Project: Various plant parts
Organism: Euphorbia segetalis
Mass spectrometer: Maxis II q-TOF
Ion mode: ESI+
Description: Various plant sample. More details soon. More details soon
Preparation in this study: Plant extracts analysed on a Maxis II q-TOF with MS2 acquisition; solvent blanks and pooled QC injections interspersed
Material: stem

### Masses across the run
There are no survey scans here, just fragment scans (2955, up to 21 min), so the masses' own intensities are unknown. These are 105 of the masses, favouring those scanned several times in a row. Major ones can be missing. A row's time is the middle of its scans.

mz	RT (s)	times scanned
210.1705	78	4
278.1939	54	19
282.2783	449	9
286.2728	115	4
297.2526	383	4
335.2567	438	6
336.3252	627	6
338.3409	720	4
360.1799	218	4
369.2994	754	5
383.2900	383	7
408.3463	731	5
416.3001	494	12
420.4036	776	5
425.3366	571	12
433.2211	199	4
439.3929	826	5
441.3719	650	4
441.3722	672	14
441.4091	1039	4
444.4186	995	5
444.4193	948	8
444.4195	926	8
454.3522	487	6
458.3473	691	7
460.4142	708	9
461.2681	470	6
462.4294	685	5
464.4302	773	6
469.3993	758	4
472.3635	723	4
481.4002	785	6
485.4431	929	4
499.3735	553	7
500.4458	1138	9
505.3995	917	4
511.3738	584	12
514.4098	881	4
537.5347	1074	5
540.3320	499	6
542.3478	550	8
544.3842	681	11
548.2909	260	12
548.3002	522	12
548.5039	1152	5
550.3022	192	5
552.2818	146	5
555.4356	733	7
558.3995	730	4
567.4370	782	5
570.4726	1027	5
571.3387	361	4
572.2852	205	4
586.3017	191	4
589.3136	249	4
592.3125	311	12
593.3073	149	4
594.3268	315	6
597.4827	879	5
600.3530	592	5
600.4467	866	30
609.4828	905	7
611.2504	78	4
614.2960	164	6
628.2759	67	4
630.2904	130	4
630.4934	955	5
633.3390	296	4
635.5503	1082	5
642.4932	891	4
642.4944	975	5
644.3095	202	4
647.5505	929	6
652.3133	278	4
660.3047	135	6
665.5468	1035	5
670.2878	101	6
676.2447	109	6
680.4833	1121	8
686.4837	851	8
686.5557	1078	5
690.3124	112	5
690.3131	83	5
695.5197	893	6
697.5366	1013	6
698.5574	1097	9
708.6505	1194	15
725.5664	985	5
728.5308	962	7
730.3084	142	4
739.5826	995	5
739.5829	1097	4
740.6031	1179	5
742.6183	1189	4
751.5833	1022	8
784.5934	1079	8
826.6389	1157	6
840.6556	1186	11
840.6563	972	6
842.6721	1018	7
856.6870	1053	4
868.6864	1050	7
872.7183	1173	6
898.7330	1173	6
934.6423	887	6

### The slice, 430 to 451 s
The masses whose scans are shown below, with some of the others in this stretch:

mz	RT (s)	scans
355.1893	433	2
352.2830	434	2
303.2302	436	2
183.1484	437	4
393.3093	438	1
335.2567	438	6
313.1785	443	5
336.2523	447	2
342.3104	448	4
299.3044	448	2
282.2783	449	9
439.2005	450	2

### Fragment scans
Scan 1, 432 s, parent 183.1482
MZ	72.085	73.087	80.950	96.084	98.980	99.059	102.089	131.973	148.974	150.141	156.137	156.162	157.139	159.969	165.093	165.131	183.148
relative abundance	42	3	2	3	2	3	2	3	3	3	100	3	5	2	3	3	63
C10H19N2O+; most likely C10H18N2O as [M+H]+. No structure assigned. A better scan would help confirm this.
Ranked candidates:
  N-(1-cyano-2-methylpropyl)-3-methylbutanamide, CC(C)CC(=O)NC(C#N)C(C)C as [M+H]+ 0.07
  Valrocemide, CCCC(CCC)C(=O)NCC(N)=O as [M+H-H2O]+ 0.04
  N-(1-cyano-2-methylpropyl)-2,2-dimethylpropanamide, CC(C)C(C#N)NC(=O)C(C)(C)C as [M+H]+ 0.03
  something else 0.86
Annotated peaks:
  156.137 C9H18NO+ (loss of HCN)
  183.148 precursor

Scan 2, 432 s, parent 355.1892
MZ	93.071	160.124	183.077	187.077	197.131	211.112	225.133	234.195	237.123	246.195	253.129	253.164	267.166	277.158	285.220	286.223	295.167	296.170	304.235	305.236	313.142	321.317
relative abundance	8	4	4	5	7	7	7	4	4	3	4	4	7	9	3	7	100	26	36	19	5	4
Losses from the precursor: C2H4O2 to 295.167. Low-mass fragments fit 93.071 C7H9+.

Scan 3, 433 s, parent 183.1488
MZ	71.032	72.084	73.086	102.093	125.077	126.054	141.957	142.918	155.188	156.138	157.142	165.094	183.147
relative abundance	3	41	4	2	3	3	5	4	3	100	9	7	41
C10H19N2O+; most likely C10H18N2O as [M+H]+. No structure assigned. A better scan would help confirm this.
Ranked candidates:
  N-(1-cyano-2-methylpropyl)-3-methylbutanamide, CC(C)CC(=O)NC(C#N)C(C)C as [M+H]+ 0.07
  Valrocemide, CCCC(CCC)C(=O)NCC(N)=O as [M+H-H2O]+ 0.04
  N-(1-cyano-2-methylpropyl)-2,2-dimethylpropanamide, CC(C)C(C#N)NC(=O)C(C)(C)C as [M+H]+ 0.03
  something else 0.86
Annotated peaks:
  156.138 C9H18NO+ (loss of HCN)
  183.147 precursor

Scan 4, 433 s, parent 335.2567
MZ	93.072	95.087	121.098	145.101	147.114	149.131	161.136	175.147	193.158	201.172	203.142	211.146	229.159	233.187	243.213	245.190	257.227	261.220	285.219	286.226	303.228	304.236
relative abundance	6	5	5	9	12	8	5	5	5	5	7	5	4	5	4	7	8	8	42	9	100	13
Best ion formula, uncertain: C21H35O3+.
Annotated peaks:
  95.087 C7H11+
  145.101 C11H13+
  149.131 C11H17+
  175.147 C13H19+
  193.158 C13H21O+
  203.142 C14H19O+
  233.187 C16H25O+
  245.190 C17H25O+ (loss of C4H10O2)
  257.227 C19H29+ (loss of C2H6O3)
  261.220 C18H29O+ (loss of C3H6O2)
  285.219 C20H29O+
  303.228 C20H31O2+ (loss of CH4O)

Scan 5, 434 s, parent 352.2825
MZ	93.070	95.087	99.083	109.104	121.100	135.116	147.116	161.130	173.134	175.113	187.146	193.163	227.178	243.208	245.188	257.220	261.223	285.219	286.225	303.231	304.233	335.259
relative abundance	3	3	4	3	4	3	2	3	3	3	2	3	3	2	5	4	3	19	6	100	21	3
C21H38NO3+; most likely C21H34O3 as [M+NH4]+. No structure assigned.
Annotated peaks:
  121.100 C9H13+
  285.219 C20H29O+
  303.231 C20H31O2+

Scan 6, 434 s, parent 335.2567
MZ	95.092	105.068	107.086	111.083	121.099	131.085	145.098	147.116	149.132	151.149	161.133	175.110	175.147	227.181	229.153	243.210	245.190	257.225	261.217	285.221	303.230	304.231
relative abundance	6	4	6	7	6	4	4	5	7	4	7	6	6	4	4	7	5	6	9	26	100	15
Comes out with scan 5, and the two masses fit one molecule, C21H34O3, as [M+NH4]+ there and [M+H]+ here. The ion is then C21H35O3+.
Annotated peaks:
  105.068 C8H9+
  107.086 C8H11+
  121.099 C9H13+
  131.085 C10H11+
  147.116 C11H15+
  149.132 C11H17+
  151.149 C11H19+
  161.133 C12H17+
  175.110 C12H15O+
  175.147 C13H19+
  243.210 C18H27+ (loss of C3H8O3)
  245.190 C17H25O+ (loss of C4H10O2)
  257.225 C19H29+ (loss of C2H6O3)
  285.221 C20H29O+
  303.230 C20H31O2+ (loss of CH4O)

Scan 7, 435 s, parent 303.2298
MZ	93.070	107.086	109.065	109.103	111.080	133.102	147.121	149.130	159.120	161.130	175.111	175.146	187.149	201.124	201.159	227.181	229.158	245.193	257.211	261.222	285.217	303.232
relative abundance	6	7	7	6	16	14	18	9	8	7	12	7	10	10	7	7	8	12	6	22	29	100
Best ion formula, uncertain: C20H31O2+.
Annotated peaks:
  93.070 C7H9+
  107.086 C8H11+
  109.065 C7H9O+
  109.103 C8H13+
  111.080 C7H11O+
  133.102 C10H13+
  149.130 C11H17+
  161.130 C12H17+
  175.111 C12H15O+
  175.146 C13H19+
  187.149 C14H19+
  227.181 C17H23+ (loss of C3H8O2)
  229.158 C16H21O+ (loss of C4H10O)
  261.222 C18H29O+ (loss of C2H2O)
  285.217 C20H29O+ (loss of H2O)
  303.232 precursor

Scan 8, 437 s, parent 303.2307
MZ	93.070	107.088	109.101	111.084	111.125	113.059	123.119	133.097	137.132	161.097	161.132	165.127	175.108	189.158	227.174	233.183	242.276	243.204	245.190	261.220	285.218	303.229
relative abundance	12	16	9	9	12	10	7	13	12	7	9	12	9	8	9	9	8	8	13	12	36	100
Ion formula C20H31O2+; adduct and structure open.

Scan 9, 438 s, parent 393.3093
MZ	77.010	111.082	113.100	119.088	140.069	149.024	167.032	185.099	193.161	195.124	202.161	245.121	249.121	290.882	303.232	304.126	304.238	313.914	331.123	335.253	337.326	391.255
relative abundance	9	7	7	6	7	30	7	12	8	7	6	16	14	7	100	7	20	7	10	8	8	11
Ion formula C23H41N2O3+; adduct and structure open. This ion alone may not settle the call.
Annotated peaks:
  111.082 C7H11O+
  140.069 C7H10NO2+
  149.024 C8H5O3+
  193.161 C13H21O+
  303.232 C20H31O2+ (loss of C3H10N2O)
  335.253 C21H35O3+ (loss of C2H6N2)

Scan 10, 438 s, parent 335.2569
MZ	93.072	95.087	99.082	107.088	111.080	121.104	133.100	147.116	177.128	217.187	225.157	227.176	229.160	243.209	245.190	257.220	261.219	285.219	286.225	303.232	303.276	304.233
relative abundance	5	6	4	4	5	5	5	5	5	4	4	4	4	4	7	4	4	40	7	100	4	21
Elutes with scan 5, and the two masses fit one molecule, C21H34O3, as [M+NH4]+ there and [M+H]+ here. So this ion is probably C21H35O3+.
Annotated peaks:
  93.072 C7H9+
  95.087 C7H11+
  111.080 C7H11O+
  133.100 C10H13+
  147.116 C11H15+
  177.128 C12H17O+
  245.190 C17H25O+ (loss of C4H10O2)
  261.219 C18H29O+ (loss of C3H6O2)
  285.219 C20H29O+
  303.232 C20H31O2+ (loss of CH4O)

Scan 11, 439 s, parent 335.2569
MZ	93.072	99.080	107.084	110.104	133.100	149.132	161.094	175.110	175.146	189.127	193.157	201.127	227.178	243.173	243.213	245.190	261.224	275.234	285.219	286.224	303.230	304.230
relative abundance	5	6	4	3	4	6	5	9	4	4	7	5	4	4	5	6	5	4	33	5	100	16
Comes out with scan 5, and together they fit one molecule, C21H34O3, as [M+NH4]+ there and [M+H]+ here. That would make the ion C21H35O3+.
Annotated peaks:
  99.080 C6H11O+
  107.084 C8H11+
  133.100 C10H13+
  149.132 C11H17+
  161.094 C11H13O+
  175.110 C12H15O+
  193.157 C13H21O+
  245.190 C17H25O+ (loss of C4H10O2)
  261.224 C18H29O+ (loss of C3H6O2)
  275.234 C19H31O+ (loss of C2H4O2)
  285.219 C20H29O+
  303.230 C20H31O2+ (loss of CH4O)

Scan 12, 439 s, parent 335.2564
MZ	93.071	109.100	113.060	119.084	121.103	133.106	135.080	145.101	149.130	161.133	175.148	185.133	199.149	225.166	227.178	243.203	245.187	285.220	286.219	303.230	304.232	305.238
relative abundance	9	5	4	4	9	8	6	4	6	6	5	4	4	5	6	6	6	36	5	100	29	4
Elutes with scan 5, and the two masses fit one molecule, C21H34O3, as [M+NH4]+ there and [M+H]+ here. The ion is then C21H35O3+.
Annotated peaks:
  93.071 C7H9+
  109.100 C8H13+
  113.060 C6H9O2+
  119.084 C9H11+
  135.080 C9H11O+
  161.133 C12H17+
  175.148 C13H19+
  245.187 C17H25O+ (loss of C4H10O2)
  285.220 C20H29O+
  303.230 C20H31O2+ (loss of CH4O)

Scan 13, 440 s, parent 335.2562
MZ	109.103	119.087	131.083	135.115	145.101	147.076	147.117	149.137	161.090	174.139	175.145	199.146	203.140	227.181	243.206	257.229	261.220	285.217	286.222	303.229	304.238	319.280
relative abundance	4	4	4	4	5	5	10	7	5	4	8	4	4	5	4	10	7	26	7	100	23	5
Appears at about the same time as scan 5, and the two masses fit one molecule, C21H34O3, as [M+NH4]+ there and [M+H]+ here. So this ion is probably C21H35O3+.
Annotated peaks:
  109.103 C8H13+
  119.087 C9H11+
  145.101 C11H13+
  147.117 C11H15+
  257.229 C19H29+ (loss of C2H6O3)
  261.220 C18H29O+ (loss of C3H6O2)
  285.217 C20H29O+
  303.229 C20H31O2+ (loss of CH4O)

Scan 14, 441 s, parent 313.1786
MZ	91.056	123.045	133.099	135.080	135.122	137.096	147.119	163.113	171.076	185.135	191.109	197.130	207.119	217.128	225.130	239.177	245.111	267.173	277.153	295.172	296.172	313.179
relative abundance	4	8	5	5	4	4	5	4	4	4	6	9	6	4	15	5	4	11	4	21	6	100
C20H25O3+; most likely C20H24O3 as [M+H]+. No structure assigned.
Annotated peaks:
  123.045 C7H7O2+
  133.099 C10H13+
  135.080 C9H11O+
  137.096 C9H13O+
  163.113 C11H15O+
  207.119 C16H15+
  225.130 C16H17O+ (loss of C4H8O2)
  239.177 C18H23+ (loss of C2H2O3)
  267.173 C19H23O+ (loss of CH2O2)
  295.172 C20H23O2+ (loss of H2O)
  313.179 precursor

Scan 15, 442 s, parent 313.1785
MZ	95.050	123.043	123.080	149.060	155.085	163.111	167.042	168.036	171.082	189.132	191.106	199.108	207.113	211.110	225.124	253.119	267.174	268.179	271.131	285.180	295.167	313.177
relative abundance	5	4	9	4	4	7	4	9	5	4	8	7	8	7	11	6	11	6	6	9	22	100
Best ion formula, uncertain: C20H25O3+.
Annotated peaks:
  95.050 C6H7O+
  123.043 C7H7O2+
  123.080 C8H11O+
  149.060 C9H9O2+
  155.085 C12H11+
  163.111 C11H15O+
  171.082 C12H11O+
  191.106 C12H15O2+
  211.110 C15H15O+
  253.119 C17H17O2+ (loss of C3H8O)
  267.174 C19H23O+ (loss of CH2O2)
  271.131 C17H19O3+ (loss of C3H6)
  295.167 C20H23O2+ (loss of H2O)
  313.177 precursor

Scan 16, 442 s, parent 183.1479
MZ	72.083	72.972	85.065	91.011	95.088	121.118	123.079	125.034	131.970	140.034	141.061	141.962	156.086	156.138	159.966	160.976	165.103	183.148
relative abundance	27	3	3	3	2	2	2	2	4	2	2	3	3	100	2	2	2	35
C10H19N2O+; most likely C10H18N2O as [M+H]+. No structure assigned. A better scan would help confirm this.
Ranked candidates:
  N-(1-cyano-2-methylpropyl)-3-methylbutanamide, CC(C)CC(=O)NC(C#N)C(C)C as [M+H]+ 0.07
  Valrocemide, CCCC(CCC)C(=O)NCC(N)=O as [M+H-H2O]+ 0.04
  N-(1-cyano-2-methylpropyl)-2,2-dimethylpropanamide, CC(C)C(C#N)NC(=O)C(C)(C)C as [M+H]+ 0.03
  something else 0.86
Annotated peaks:
  156.138 C9H18NO+ (loss of HCN)
  183.148 precursor

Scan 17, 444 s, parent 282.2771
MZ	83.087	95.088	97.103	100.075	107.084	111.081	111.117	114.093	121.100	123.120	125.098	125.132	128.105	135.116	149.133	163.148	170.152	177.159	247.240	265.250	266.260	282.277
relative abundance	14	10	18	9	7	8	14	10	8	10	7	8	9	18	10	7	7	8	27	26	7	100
C18H36NO+; most likely C18H35NO as [M+H]+. No structure assigned. Likely class: Fatty Acyls.
Annotated peaks:
  83.087 C6H11+
  100.075 C5H10NO+
  107.084 C8H11+
  111.081 C7H11O+
  111.117 C8H15+
  121.100 C9H13+
  125.132 C9H17+
  128.105 C7H14NO+
  135.116 C10H15+
  149.133 C11H17+
  247.240 C18H31+ (loss of H2O + NH3)
  265.250 C18H33O+ (loss of NH3)
  282.277 precursor

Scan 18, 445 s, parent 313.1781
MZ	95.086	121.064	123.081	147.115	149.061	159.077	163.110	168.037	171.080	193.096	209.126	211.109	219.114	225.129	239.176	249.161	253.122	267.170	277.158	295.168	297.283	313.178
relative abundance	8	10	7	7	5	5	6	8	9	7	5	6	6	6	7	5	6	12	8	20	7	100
Best ion formula, uncertain: C20H25O3+.
Annotated peaks:
  95.086 C7H11+
  121.064 C8H9O+
  123.081 C8H11O+
  147.115 C11H15+
  149.061 C9H9O2+
  163.110 C11H15O+
  171.080 C12H11O+
  211.109 C15H15O+
  219.114 C17H15+
  225.129 C16H17O+ (loss of C4H8O2)
  249.161 C19H21+ (loss of CH2O2 + H2O)
  253.122 C17H17O2+ (loss of C3H8O)
  277.158 C20H21O+ (loss of 2 H2O)
  295.168 C20H23O2+ (loss of H2O)
  313.178 precursor

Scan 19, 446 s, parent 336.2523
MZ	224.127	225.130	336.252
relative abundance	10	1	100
Ion formula C20H34NO3+; adduct and structure open.
Annotated peaks:
  224.127 C12H18NO3+
  336.252 precursor

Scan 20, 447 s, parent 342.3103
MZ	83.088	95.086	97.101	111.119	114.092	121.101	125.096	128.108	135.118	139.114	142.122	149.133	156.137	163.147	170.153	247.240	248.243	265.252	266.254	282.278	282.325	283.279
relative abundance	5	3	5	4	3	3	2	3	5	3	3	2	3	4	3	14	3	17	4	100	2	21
Ranked ion formulas (unconfirmed): C19H40N3O2+ 0.21.

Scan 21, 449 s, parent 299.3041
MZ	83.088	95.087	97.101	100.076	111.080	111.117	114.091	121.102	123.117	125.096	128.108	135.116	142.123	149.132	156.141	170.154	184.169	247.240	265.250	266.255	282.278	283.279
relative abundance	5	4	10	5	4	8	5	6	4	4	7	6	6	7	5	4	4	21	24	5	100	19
Elutes with scan 17, and the two masses fit one molecule, C18H35NO, as [M+H]+ there and [M+NH4]+ here. That would make the ion C18H39N2O+.
Annotated peaks:
  95.087 C7H11+
  97.101 C7H13+
  100.076 C5H10NO+
  111.117 C8H15+
  114.091 C6H12NO+
  121.102 C9H13+
  128.108 C7H14NO+
  135.116 C10H15+
  142.123 C8H16NO+
  149.132 C11H17+
  184.169 C11H22NO+
  282.278 C18H36NO+ (loss of NH3)

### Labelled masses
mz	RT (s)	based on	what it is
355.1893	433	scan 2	unknown
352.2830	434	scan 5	probably C21H34O3 [M+NH4]+
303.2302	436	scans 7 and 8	tentatively C20H31O2+
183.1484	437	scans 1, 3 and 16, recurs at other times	probably C10H18N2O [M+H]+ (perhaps background, or a peak's tail)
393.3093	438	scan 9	probably C23H41N2O3+
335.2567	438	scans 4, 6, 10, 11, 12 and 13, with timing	probably [M+H]+ of the molecule that gives 352.2830 (C21H34O3)
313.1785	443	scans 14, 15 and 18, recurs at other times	probably C20H24O3 [M+H]+ (perhaps background, or a peak's tail)
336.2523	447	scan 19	C20H34NO3+
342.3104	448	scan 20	unknown
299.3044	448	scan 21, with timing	probably [M+NH4]+ of the molecule that gives 282.2783 (C18H35NO)
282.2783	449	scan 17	probably C18H35NO [M+H]+
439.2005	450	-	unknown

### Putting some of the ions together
- At 434 s, 2 masses probably come from one molecule, C21H34O3: 352.2830 [M+NH4]+ and 335.2567 [M+H]+.
- At 449 s, 2 masses probably come from one molecule, C18H35NO: 282.2783 [M+H]+ and 299.3044 [M+NH4]+.